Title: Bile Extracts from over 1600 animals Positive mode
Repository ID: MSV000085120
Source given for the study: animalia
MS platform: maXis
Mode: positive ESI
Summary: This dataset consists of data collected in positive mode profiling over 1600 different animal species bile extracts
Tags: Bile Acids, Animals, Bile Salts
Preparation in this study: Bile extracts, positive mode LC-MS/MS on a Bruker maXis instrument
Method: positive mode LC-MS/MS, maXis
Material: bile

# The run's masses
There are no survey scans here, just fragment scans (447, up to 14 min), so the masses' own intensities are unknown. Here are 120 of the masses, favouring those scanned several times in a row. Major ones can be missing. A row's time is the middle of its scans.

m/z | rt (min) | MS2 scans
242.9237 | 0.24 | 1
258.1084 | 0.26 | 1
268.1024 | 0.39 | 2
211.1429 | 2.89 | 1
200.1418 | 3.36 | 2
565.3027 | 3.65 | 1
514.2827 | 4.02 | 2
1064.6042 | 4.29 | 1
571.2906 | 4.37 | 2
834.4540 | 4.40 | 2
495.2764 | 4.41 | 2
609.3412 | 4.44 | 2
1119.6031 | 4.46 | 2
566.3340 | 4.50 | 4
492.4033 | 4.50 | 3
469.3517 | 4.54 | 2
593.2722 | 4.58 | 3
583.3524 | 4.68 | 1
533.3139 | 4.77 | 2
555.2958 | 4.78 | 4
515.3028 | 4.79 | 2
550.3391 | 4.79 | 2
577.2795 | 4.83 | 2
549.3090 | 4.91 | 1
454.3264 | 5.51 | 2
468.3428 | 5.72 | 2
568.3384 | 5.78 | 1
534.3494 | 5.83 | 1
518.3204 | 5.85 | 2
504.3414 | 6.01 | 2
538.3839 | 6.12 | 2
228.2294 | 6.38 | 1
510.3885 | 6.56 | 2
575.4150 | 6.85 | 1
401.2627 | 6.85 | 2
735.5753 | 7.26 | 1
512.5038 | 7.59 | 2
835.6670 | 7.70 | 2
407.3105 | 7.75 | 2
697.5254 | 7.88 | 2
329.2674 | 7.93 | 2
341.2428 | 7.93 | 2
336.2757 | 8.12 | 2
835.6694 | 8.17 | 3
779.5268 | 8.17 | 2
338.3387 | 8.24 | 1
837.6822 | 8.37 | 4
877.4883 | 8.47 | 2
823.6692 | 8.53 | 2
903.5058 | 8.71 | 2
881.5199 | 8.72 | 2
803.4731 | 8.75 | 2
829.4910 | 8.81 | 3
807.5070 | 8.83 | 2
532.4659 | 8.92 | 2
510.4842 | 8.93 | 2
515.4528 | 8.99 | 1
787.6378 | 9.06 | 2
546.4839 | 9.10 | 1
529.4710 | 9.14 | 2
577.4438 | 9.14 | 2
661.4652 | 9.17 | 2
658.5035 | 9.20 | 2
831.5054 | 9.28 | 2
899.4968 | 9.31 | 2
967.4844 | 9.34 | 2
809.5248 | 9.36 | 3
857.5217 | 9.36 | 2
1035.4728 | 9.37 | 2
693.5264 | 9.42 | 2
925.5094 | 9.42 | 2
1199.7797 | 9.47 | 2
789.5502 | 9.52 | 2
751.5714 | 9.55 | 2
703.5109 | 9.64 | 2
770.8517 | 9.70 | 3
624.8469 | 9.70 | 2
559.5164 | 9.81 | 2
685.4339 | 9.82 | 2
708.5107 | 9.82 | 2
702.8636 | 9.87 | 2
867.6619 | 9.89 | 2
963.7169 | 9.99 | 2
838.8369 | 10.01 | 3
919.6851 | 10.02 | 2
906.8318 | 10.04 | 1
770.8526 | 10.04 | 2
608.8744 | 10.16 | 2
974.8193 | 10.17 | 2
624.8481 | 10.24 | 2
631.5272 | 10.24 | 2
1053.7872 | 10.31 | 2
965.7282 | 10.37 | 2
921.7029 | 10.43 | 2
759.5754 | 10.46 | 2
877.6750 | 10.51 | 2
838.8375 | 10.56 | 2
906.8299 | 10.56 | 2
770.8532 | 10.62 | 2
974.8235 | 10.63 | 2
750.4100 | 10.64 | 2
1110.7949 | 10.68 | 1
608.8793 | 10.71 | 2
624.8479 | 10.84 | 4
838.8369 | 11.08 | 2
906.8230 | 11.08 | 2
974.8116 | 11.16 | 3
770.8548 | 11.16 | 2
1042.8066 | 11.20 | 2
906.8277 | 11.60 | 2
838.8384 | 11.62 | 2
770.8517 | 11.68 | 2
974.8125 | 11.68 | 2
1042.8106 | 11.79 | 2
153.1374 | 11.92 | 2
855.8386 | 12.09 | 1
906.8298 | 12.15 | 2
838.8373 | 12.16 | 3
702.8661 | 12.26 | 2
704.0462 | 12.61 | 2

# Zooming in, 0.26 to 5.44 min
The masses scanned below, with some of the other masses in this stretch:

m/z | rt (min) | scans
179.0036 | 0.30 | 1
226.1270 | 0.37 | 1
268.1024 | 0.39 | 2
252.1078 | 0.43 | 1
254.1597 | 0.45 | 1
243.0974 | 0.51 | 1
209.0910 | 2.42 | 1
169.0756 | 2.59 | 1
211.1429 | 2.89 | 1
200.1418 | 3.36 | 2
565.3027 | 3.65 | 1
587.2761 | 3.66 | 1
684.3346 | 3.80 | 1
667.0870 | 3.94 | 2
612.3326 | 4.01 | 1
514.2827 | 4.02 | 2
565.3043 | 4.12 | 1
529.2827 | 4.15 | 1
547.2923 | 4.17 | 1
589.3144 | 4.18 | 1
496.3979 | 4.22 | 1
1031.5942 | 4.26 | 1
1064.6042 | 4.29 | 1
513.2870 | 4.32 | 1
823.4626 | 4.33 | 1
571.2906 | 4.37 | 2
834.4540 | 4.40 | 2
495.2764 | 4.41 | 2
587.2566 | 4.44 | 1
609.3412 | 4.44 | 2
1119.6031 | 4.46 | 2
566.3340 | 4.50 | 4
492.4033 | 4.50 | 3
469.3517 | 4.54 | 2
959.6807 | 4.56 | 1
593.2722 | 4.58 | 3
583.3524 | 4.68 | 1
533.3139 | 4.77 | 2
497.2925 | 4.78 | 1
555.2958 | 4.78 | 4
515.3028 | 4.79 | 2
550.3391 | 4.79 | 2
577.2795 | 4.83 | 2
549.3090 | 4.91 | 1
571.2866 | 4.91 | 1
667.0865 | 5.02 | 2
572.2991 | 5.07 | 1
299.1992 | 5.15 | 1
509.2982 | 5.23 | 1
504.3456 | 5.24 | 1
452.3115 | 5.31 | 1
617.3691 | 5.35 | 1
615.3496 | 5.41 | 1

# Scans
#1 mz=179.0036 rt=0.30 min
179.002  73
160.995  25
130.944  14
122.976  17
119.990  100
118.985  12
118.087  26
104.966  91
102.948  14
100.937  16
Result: Likely inorganic or metal-containing ion.

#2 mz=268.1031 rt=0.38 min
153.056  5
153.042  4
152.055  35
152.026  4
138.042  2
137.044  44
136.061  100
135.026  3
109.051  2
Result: Tentatively Adenosine, Nc1ncnc2c1ncn2C1OC(CO)C(O)C1O (C10H13N5O4, [M+H]+). Likely class: Purine nucleosides.
Peak formulas, by exact mass: 136.061 C5H6N5+ | 152.055 C5H6N5O+
Candidates for C10H13N5O4 [M+H]+, with the chance of each: Adenosine, Nc1ncnc2c1ncn2C1OC(CO)C(O)C1O: 0.64 | 2'-Deoxyguanosine, N=c1nc(O)c2ncn(C3CC(O)C(CO)O3)c2[nH]1: 0.03 | not listed: 0.33

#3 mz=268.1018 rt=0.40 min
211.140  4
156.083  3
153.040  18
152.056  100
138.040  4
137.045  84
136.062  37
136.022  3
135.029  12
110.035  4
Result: Ion C10H14N5O4+, likely [M+H]+ of C10H13N5O4; structure open. Likely class: Purine nucleosides.
Peak formulas, by exact mass: 135.029 C5H3N4O+ | 136.062 C5H6N5+ | 137.045 C5H5N4O+ | 152.056 C5H6N5O+ | 153.040 C5H5N4O2+
Candidates for C10H13N5O4 [M+H]+, with the chance of each: 2'-Deoxyguanosine, N=c1nc(O)c2ncn(C3CC(O)C(CO)O3)c2[nH]1: 0.14 | not listed: 0.86

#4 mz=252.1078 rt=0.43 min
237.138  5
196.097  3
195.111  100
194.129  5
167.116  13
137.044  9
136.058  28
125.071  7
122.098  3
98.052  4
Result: Ion C10H14N5O3+, likely [M+H]+ of C10H13N5O3; structure open.
Peak formulas, by exact mass: 125.071 C6H9N2O+ | 137.044 C5H5N4O+
Candidates for C10H13N5O3 [M+H]+, with the chance of each: cordycepin, Nc1ncnc2c1ncn2C1OC(CO)CC1O: 0.18 | Deoxyadenosine, Nc1ncnc2c1ncn2C1CC(O)C(CO)O1: 0.07 | 5'-deoxyadenosine, CC1OC(n2cnc3c(N)ncnc32)C(O)C1O: 0.04 | not listed: 0.71

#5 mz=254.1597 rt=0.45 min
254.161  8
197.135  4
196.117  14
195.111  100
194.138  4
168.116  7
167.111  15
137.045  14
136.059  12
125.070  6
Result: [M+H]+ of C11H19N5O2; a weak lead is Verpacamide A, NC(N)=NCCCC1NC(=O)C2CCCN2C1=O or something close to it. This scan alone may not settle the call.
Peak formulas, by exact mass: 125.070 C6H9N2O+ | 137.045 C5H5N4O+ | 194.138 C9H16N5+ | 196.117 C8H14N5O+ | 254.161 C11H20N5O2+ (precursor)

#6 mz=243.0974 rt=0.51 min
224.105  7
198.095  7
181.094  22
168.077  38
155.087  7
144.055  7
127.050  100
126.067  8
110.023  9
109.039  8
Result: Ion C10H15N2O5+, likely [M+H]+ of C10H14N2O5; structure open.
Peak formulas, by exact mass: 109.039 C5H5N2O+ | 110.023 C5H4NO2+ | 127.050 C5H7N2O2+
Candidates for C10H14N2O5 [M+H]+, with the chance of each: 5-Methyl-3-deoxyuridine, Cc1cn(C2OC(CO)CC2O)c(=O)[nH]c1=O: 0.12 | not listed: 0.88

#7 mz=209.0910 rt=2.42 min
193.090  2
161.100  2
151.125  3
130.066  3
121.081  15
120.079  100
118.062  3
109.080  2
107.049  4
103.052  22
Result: Ion C10H13N2O3+, likely [M+H]+ of C10H12N2O3; structure open.

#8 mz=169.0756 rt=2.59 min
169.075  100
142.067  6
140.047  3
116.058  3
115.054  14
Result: Tentatively Norharman, c1ccc2c(c1)[nH]c1cnccc12 (C11H8N2, [M+H]+). Likely class: Indoles and derivatives. This scan alone may not settle the call.
Peak formulas, by exact mass: 115.054 C9H7+ | 169.075 C11H9N2+ (precursor)
Candidates for C11H8N2 [M+H]+, with the chance of each: Norharman, c1ccc2c(c1)[nH]c1cnccc12: 0.58 | Carboline, c1ccc2c(c1)[nH]c1ncccc12: 0.04 | not listed: 0.38

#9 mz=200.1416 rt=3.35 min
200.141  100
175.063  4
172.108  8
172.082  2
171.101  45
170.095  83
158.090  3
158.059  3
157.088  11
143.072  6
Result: Tentative composition C14H18N+.
Peak formulas, by exact mass: 170.095 C12H12N+ | 200.141 C14H18N+ (precursor)
Candidates for C14H17N [M+H]+, with the chance of each: 6-butan-2-yl-2-methylquinoline, CCC(C)c1ccc2nc(C)ccc2c1: 0.13 | 2-butan-2-yl-4-methylquinoline, CCC(C)c1cc(C)c2ccccc2n1: 0.07 | not listed: 0.80

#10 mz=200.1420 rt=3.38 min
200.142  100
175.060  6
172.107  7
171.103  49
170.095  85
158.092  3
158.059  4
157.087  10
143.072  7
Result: Tentative composition C14H18N+.
Peak formulas, by exact mass: 170.095 C12H12N+ | 200.142 C14H18N+ (precursor)
Candidates for C14H17N [M+H]+, with the chance of each: 6-butan-2-yl-2-methylquinoline, CCC(C)c1ccc2nc(C)ccc2c1: 0.13 | 2-butan-2-yl-4-methylquinoline, CCC(C)c1cc(C)c2ccccc2n1: 0.07 | not listed: 0.80

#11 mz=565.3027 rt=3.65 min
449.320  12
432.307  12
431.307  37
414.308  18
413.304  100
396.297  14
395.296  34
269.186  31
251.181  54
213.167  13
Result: Ion C27H49O10S+, likely [M+H]+ of C27H48O10S; structure open. Likely class: Steroids and steroid derivatives. This scan alone may not settle the call.
Peak formulas, by exact mass: 213.167 C13H25S+ | 413.304 C24H45O3S+

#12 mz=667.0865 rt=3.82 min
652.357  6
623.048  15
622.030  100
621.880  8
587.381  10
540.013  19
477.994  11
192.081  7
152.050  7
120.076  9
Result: Tentative composition C30H28NaO12S2+. Another ion of the same compound would help confirm this. Much of the strong signal is not assigned to this ion.

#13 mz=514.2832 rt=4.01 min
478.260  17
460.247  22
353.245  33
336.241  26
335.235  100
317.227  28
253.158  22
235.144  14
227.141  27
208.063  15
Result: Tentatively 7-oxo-taurodeoxycholate, CC(CCC(=O)NCCS(=O)(=O)O)C1CCC2C3C(=O)CC4CC(O)CCC4(C)C3CC(O)C12C (C26H43NO7S, [M+H]+). Likely class: Steroids and steroid derivatives.
Peak formulas, by exact mass: 208.063 C7H14NO4S+ | 227.141 C16H19O+ | 253.158 C18H21O+ | 335.235 C24H31O+ | 353.245 C24H33O2+ | 478.260 C26H40NO5S+
Candidates for C26H43NO7S [M+H]+, with the chance of each: 7-oxo-taurodeoxycholate, CC(CCC(=O)NCCS(=O)(=O)O)C1CCC2C3C(=O)CC4CC(O)CCC4(C)C3CC(O)C12C: 0.69 | not listed: 0.31

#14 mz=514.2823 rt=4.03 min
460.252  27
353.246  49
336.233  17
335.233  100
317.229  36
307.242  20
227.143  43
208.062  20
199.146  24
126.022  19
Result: Tentatively 7-oxo-taurodeoxycholate, CC(CCC(=O)NCCS(=O)(=O)O)C1CCC2C3C(=O)CC4CC(O)CCC4(C)C3CC(O)C12C (C26H43NO7S, [M+H]+).
Peak formulas, by exact mass: 126.022 C2H8NO3S+ | 199.146 C15H19+ | 227.143 C16H19O+ | 335.233 C24H31O+ | 353.246 C24H33O2+ | 460.252 C26H38NO4S+
Candidates for C26H43NO7S [M+H]+, with the chance of each: 7-oxo-taurodeoxycholate, CC(CCC(=O)NCCS(=O)(=O)O)C1CCC2C3C(=O)CC4CC(O)CCC4(C)C3CC(O)C12C: 0.67 | not listed: 0.33

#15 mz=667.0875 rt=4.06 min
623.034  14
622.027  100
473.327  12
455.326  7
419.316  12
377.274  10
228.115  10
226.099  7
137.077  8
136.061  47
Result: Precursor loses C2H7N to 622.027.

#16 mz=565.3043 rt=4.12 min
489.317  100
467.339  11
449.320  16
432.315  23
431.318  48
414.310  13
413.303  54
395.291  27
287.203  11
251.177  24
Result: Tentative composition C27H49O10S+. Another ion of the same compound would help confirm this. Much of the strong signal is not assigned to this ion.

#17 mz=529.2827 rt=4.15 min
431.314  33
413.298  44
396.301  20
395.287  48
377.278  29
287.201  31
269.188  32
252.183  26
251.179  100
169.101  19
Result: Tentative composition C27H45O8S+.
Peak formulas, by exact mass: 169.101 C13H13+ | 251.179 C19H23+ | 269.188 C19H25O+ | 431.314 C27H43O4+

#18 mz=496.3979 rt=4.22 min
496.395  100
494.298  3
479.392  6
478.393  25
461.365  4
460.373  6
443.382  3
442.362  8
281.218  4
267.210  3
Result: Tentative composition C29H54NO5+.

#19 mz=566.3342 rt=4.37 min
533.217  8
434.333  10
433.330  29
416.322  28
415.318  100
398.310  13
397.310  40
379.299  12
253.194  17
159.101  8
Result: Ion formula C27H52NO9S+; adduct and structure open.

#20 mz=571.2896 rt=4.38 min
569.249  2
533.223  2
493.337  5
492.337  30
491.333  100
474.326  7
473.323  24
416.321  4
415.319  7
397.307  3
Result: Ion C27H48NaO9S+, likely [M+Na]+ of C27H48O9S; structure open. Likely class: Steroids and steroid derivatives.
Peak formulas, by exact mass: 415.319 C25H44NaO3+ | 473.323 C27H46NaO5+ | 491.333 C27H48NaO6+

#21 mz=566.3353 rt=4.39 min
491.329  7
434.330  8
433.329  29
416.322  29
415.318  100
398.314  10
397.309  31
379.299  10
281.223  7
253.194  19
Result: Ion formula C27H52NO9S+; adduct and structure open.

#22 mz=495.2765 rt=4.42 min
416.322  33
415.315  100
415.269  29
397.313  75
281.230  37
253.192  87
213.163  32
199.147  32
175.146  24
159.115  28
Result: Ion C27H43O6S+, likely [M+H-2H2O]+ of C27H46O8S; structure open. Likely class: Steroids and steroid derivatives.
Peak formulas, by exact mass: 175.146 C13H19+ | 199.147 C15H19+ | 213.163 C16H21+ | 253.192 C19H25+ | 281.230 C18H33S+ | 397.313 C27H41O2+ | 415.269 C26H39O2S+
Candidates for C27H46O8S [M+H-2H2O]+, with the chance of each: CC(CCC1OCC1COS(=O)(=O)O)C1CCC2C3C(O)CC4CC(O)CCC4(C)C3CC(O)C12C (in silico): 0.08 | CC(COS(=O)(=O)O)C(=O)CCC(C)C1CCC2C3C(O)CC4CC(O)CCC4(C)C3CC(O)C12C (in silico): 0.03 | not listed: 0.89

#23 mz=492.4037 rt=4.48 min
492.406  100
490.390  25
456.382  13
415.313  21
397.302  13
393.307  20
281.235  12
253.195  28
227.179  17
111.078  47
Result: Tentative composition C30H54NO4+.

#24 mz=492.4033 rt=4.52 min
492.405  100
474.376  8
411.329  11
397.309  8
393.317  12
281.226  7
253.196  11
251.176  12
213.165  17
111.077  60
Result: Tentative composition C30H54NO4+.

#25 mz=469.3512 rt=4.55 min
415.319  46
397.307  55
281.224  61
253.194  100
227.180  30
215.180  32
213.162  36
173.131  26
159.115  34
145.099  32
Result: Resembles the [M+H]+ spectrum of a known compound (CC(CCC(O)CCO)C1CCC2C3C(O)CC4CC(O)CCC4(C)C3CC(O)C12C, m/z 439.3418); the precursor differs by +CH2O. So [M+H]+ of C27H48O6.
Peak formulas, by exact mass: 173.131 C13H17+ | 213.162 C16H21+ | 215.180 C16H23+ | 227.180 C17H23+ | 253.194 C19H25+ | 397.307 C27H41O2+ | 415.319 C27H43O3+

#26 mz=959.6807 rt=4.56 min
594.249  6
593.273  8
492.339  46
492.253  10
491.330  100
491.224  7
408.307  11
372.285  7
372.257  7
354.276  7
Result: Elutes with scan 25, and the two masses fit one molecule, C27H48O6, as [M+H]+ there and [2M+Na]+ here. So this ion is probably C54H96NaO12+.

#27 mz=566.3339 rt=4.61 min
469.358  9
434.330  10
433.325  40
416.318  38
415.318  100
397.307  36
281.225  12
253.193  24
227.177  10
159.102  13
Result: Ion formula C27H52NO9S+; adduct and structure open.

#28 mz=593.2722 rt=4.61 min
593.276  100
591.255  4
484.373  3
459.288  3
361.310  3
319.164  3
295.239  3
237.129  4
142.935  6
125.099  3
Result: Ion formula C29H46KO10+; adduct and structure open. Another ion of the same compound would help confirm this.

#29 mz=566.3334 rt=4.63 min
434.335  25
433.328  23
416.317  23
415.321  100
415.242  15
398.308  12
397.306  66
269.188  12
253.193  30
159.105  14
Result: Ion formula C27H52NO9S+; adduct and structure open. Likely class: Steroids and steroid derivatives.
Peak formulas, by exact mass: 253.193 C19H25+ | 269.188 C19H25O+ | 415.321 C24H47O3S+

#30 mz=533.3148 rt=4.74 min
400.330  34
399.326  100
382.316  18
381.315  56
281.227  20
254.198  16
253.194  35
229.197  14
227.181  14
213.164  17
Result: [M+H]+ of C27H48O8S; a weak lead is CC(CCCC(C)(O)COS(=O)(=O)O)C1CCC2C3C(O)CC4CC(O)CCC4(C)C3CC(O)C12C or something close to it.
Peak formulas, by exact mass: 213.164 C16H21+ | 229.197 C14H29S+ | 253.194 C19H25+ | 381.315 C24H45OS+ | 399.326 C24H47O2S+

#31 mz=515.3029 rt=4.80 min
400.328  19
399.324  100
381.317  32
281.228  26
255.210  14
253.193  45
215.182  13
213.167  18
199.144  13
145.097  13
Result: Elutes with scan 30, and together they fit one molecule, C27H48O8S, as [M+H]+ there and [M+H-H2O]+ here. The ion is then C27H47O7S+.
Peak formulas, by exact mass: 213.167 C13H25S+ | 215.182 C13H27S+ | 253.193 C19H25+ | 255.210 C19H27+ | 381.317 C24H45OS+

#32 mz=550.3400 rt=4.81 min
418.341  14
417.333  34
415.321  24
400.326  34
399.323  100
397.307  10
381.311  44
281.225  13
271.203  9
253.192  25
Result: Elutes with scan 30, and together they fit one molecule, C27H48O8S, as [M+H]+ there and [M+NH4]+ here. So this ion is probably C27H52NO8S+.

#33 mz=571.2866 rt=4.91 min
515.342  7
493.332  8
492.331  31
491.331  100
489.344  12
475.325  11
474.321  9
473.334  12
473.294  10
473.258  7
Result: Ion C27H48NaO9S+, likely [M+Na]+ of C27H48O9S; structure open. Another ion of the same compound would help confirm this.
Peak formulas, by exact mass: 473.258 C24H41O7S+ | 491.331 C27H48NaO6+

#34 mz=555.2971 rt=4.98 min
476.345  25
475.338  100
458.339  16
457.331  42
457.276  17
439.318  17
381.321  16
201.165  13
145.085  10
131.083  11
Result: This mass peaks at the same time as that of scan 30, and together they fit one molecule, C27H48O8S, as [M+H]+ there and [M+Na]+ here. The ion is then C27H48NaO8S+.
Peak formulas, by exact mass: 145.085 C7H13O3+ | 381.321 C24H45OS+ | 439.318 C24H48NaO3S+ | 457.331 C27H46NaO4+ | 475.338 C27H48NaO5+

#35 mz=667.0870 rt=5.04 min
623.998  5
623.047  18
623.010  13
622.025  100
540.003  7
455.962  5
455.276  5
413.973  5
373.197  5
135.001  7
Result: Not annotated.

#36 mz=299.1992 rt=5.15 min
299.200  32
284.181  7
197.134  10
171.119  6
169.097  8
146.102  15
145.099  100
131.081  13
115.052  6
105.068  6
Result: Ion formula C20H27O2+; adduct and structure open. This scan alone may not settle the call. Much of the strong signal is not assigned to this ion.

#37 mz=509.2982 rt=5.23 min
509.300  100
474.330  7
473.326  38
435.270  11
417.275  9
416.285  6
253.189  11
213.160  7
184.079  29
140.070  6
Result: Tentative composition C30H46KO4+. Another ion of the same compound would help confirm this.

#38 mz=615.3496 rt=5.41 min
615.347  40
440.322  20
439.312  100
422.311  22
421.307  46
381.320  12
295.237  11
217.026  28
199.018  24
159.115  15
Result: Tentative composition C33H52NaO9+.

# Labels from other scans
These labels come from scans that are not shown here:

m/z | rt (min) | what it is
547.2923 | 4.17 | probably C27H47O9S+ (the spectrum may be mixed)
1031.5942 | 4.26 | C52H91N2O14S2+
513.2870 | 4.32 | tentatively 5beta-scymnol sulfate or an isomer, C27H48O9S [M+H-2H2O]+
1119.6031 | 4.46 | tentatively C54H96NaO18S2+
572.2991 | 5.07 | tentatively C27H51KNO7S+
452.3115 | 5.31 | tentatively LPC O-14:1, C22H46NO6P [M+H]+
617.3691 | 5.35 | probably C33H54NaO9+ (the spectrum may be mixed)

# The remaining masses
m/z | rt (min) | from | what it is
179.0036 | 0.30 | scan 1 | probably an inorganic or metal-containing ion
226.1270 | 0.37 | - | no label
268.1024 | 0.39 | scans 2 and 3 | tentatively Adenosine, C10H13N5O4 [M+H]+
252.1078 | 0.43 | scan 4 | probably C10H13N5O3 [M+H]+
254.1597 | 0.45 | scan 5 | tentatively Verpacamide A or an isomer, C11H19N5O2 [M+H]+
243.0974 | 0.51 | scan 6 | probably C10H14N2O5 [M+H]+
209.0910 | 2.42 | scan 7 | probably C10H12N2O3 [M+H]+
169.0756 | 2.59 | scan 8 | tentatively Norharman, C11H8N2 [M+H]+
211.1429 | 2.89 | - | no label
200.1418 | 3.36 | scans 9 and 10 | tentatively C14H18N+
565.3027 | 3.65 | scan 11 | probably C27H48O10S [M+H]+
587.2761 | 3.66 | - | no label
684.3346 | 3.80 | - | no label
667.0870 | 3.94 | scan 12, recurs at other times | tentatively C30H28NaO12S2+ (the spectrum may be mixed) (perhaps background, or a peak's tail)
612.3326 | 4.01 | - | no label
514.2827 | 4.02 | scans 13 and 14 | tentatively 7-oxo-taurodeoxycholate, C26H43NO7S [M+H]+
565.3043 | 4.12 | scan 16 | tentatively C27H49O10S+ (the spectrum may be mixed)
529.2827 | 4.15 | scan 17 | tentatively C27H45O8S+
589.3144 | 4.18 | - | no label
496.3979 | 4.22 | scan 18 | tentatively C29H54NO5+
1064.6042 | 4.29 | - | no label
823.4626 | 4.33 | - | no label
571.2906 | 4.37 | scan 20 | probably C27H48O9S [M+Na]+
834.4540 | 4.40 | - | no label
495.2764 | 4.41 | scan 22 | probably C27H46O8S [M+H-2H2O]+
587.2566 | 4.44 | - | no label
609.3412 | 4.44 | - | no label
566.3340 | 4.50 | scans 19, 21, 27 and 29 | probably C27H52NO9S+
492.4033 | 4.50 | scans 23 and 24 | tentatively C30H54NO4+
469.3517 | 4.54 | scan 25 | probably C27H48O6 [M+H]+
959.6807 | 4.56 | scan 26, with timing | probably [2M+Na]+ of the molecule that gives 469.3517 (C27H48O6)
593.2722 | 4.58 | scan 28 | probably C29H46KO10+
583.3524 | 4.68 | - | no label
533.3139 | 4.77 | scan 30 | tentatively CC(CCCC(C)(O)COS(=O)(=O)O)C1CCC2C3C(O)CC4CC(O)CCC4(C)C3CC(O)C12C or an isomer, C27H48O8S [M+H]+
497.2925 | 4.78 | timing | probably [M+H-2H2O]+ of the molecule that gives 533.3139 (C27H48O8S)
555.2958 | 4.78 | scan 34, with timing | probably [M+Na]+ of the molecule that gives 533.3139 (C27H48O8S)
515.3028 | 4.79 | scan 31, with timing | probably [M+H-H2O]+ of the molecule that gives 533.3139 (C27H48O8S)
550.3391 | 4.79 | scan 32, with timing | probably [M+NH4]+ of the molecule that gives 533.3139 (C27H48O8S)
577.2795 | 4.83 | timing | probably [M+2Na-H]+ of the molecule that gives 533.3139 (C27H48O8S)
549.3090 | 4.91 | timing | probably [M+H]+ of the molecule that gives 571.2866 (C27H48O9S)
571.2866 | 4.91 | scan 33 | probably C27H48O9S [M+Na]+
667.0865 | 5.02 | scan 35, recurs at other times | no label (perhaps background, or a peak's tail)
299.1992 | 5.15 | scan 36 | probably C20H27O2+ (the spectrum may be mixed)
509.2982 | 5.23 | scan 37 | tentatively C30H46KO4+
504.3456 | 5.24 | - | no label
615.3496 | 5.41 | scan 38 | tentatively C33H52NaO9+

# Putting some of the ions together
- At 4.54 min, 2 masses probably come from one molecule, C27H48O6: 469.3517 [M+H]+ and 959.6807 [2M+Na]+.
- At 4.77 min, 6 masses probably come from one molecule, tentatively CC(CCCC(C)(O)COS(=O)(=O)O)C1CCC2C3C(O)CC4CC(O)CCC4(C)C3CC(O)C12C or an isomer (C27H48O8S): 533.3139 [M+H]+, 555.2958 [M+Na]+, 550.3391 [M+NH4]+, 515.3028 [M+H-H2O]+, 497.2925 [M+H-2H2O]+ and 577.2795 [M+2Na-H]+.
- At 4.91 min, 2 masses probably come from one molecule, C27H48O9S: 571.2866 [M+Na]+ and 549.3090 [M+H]+.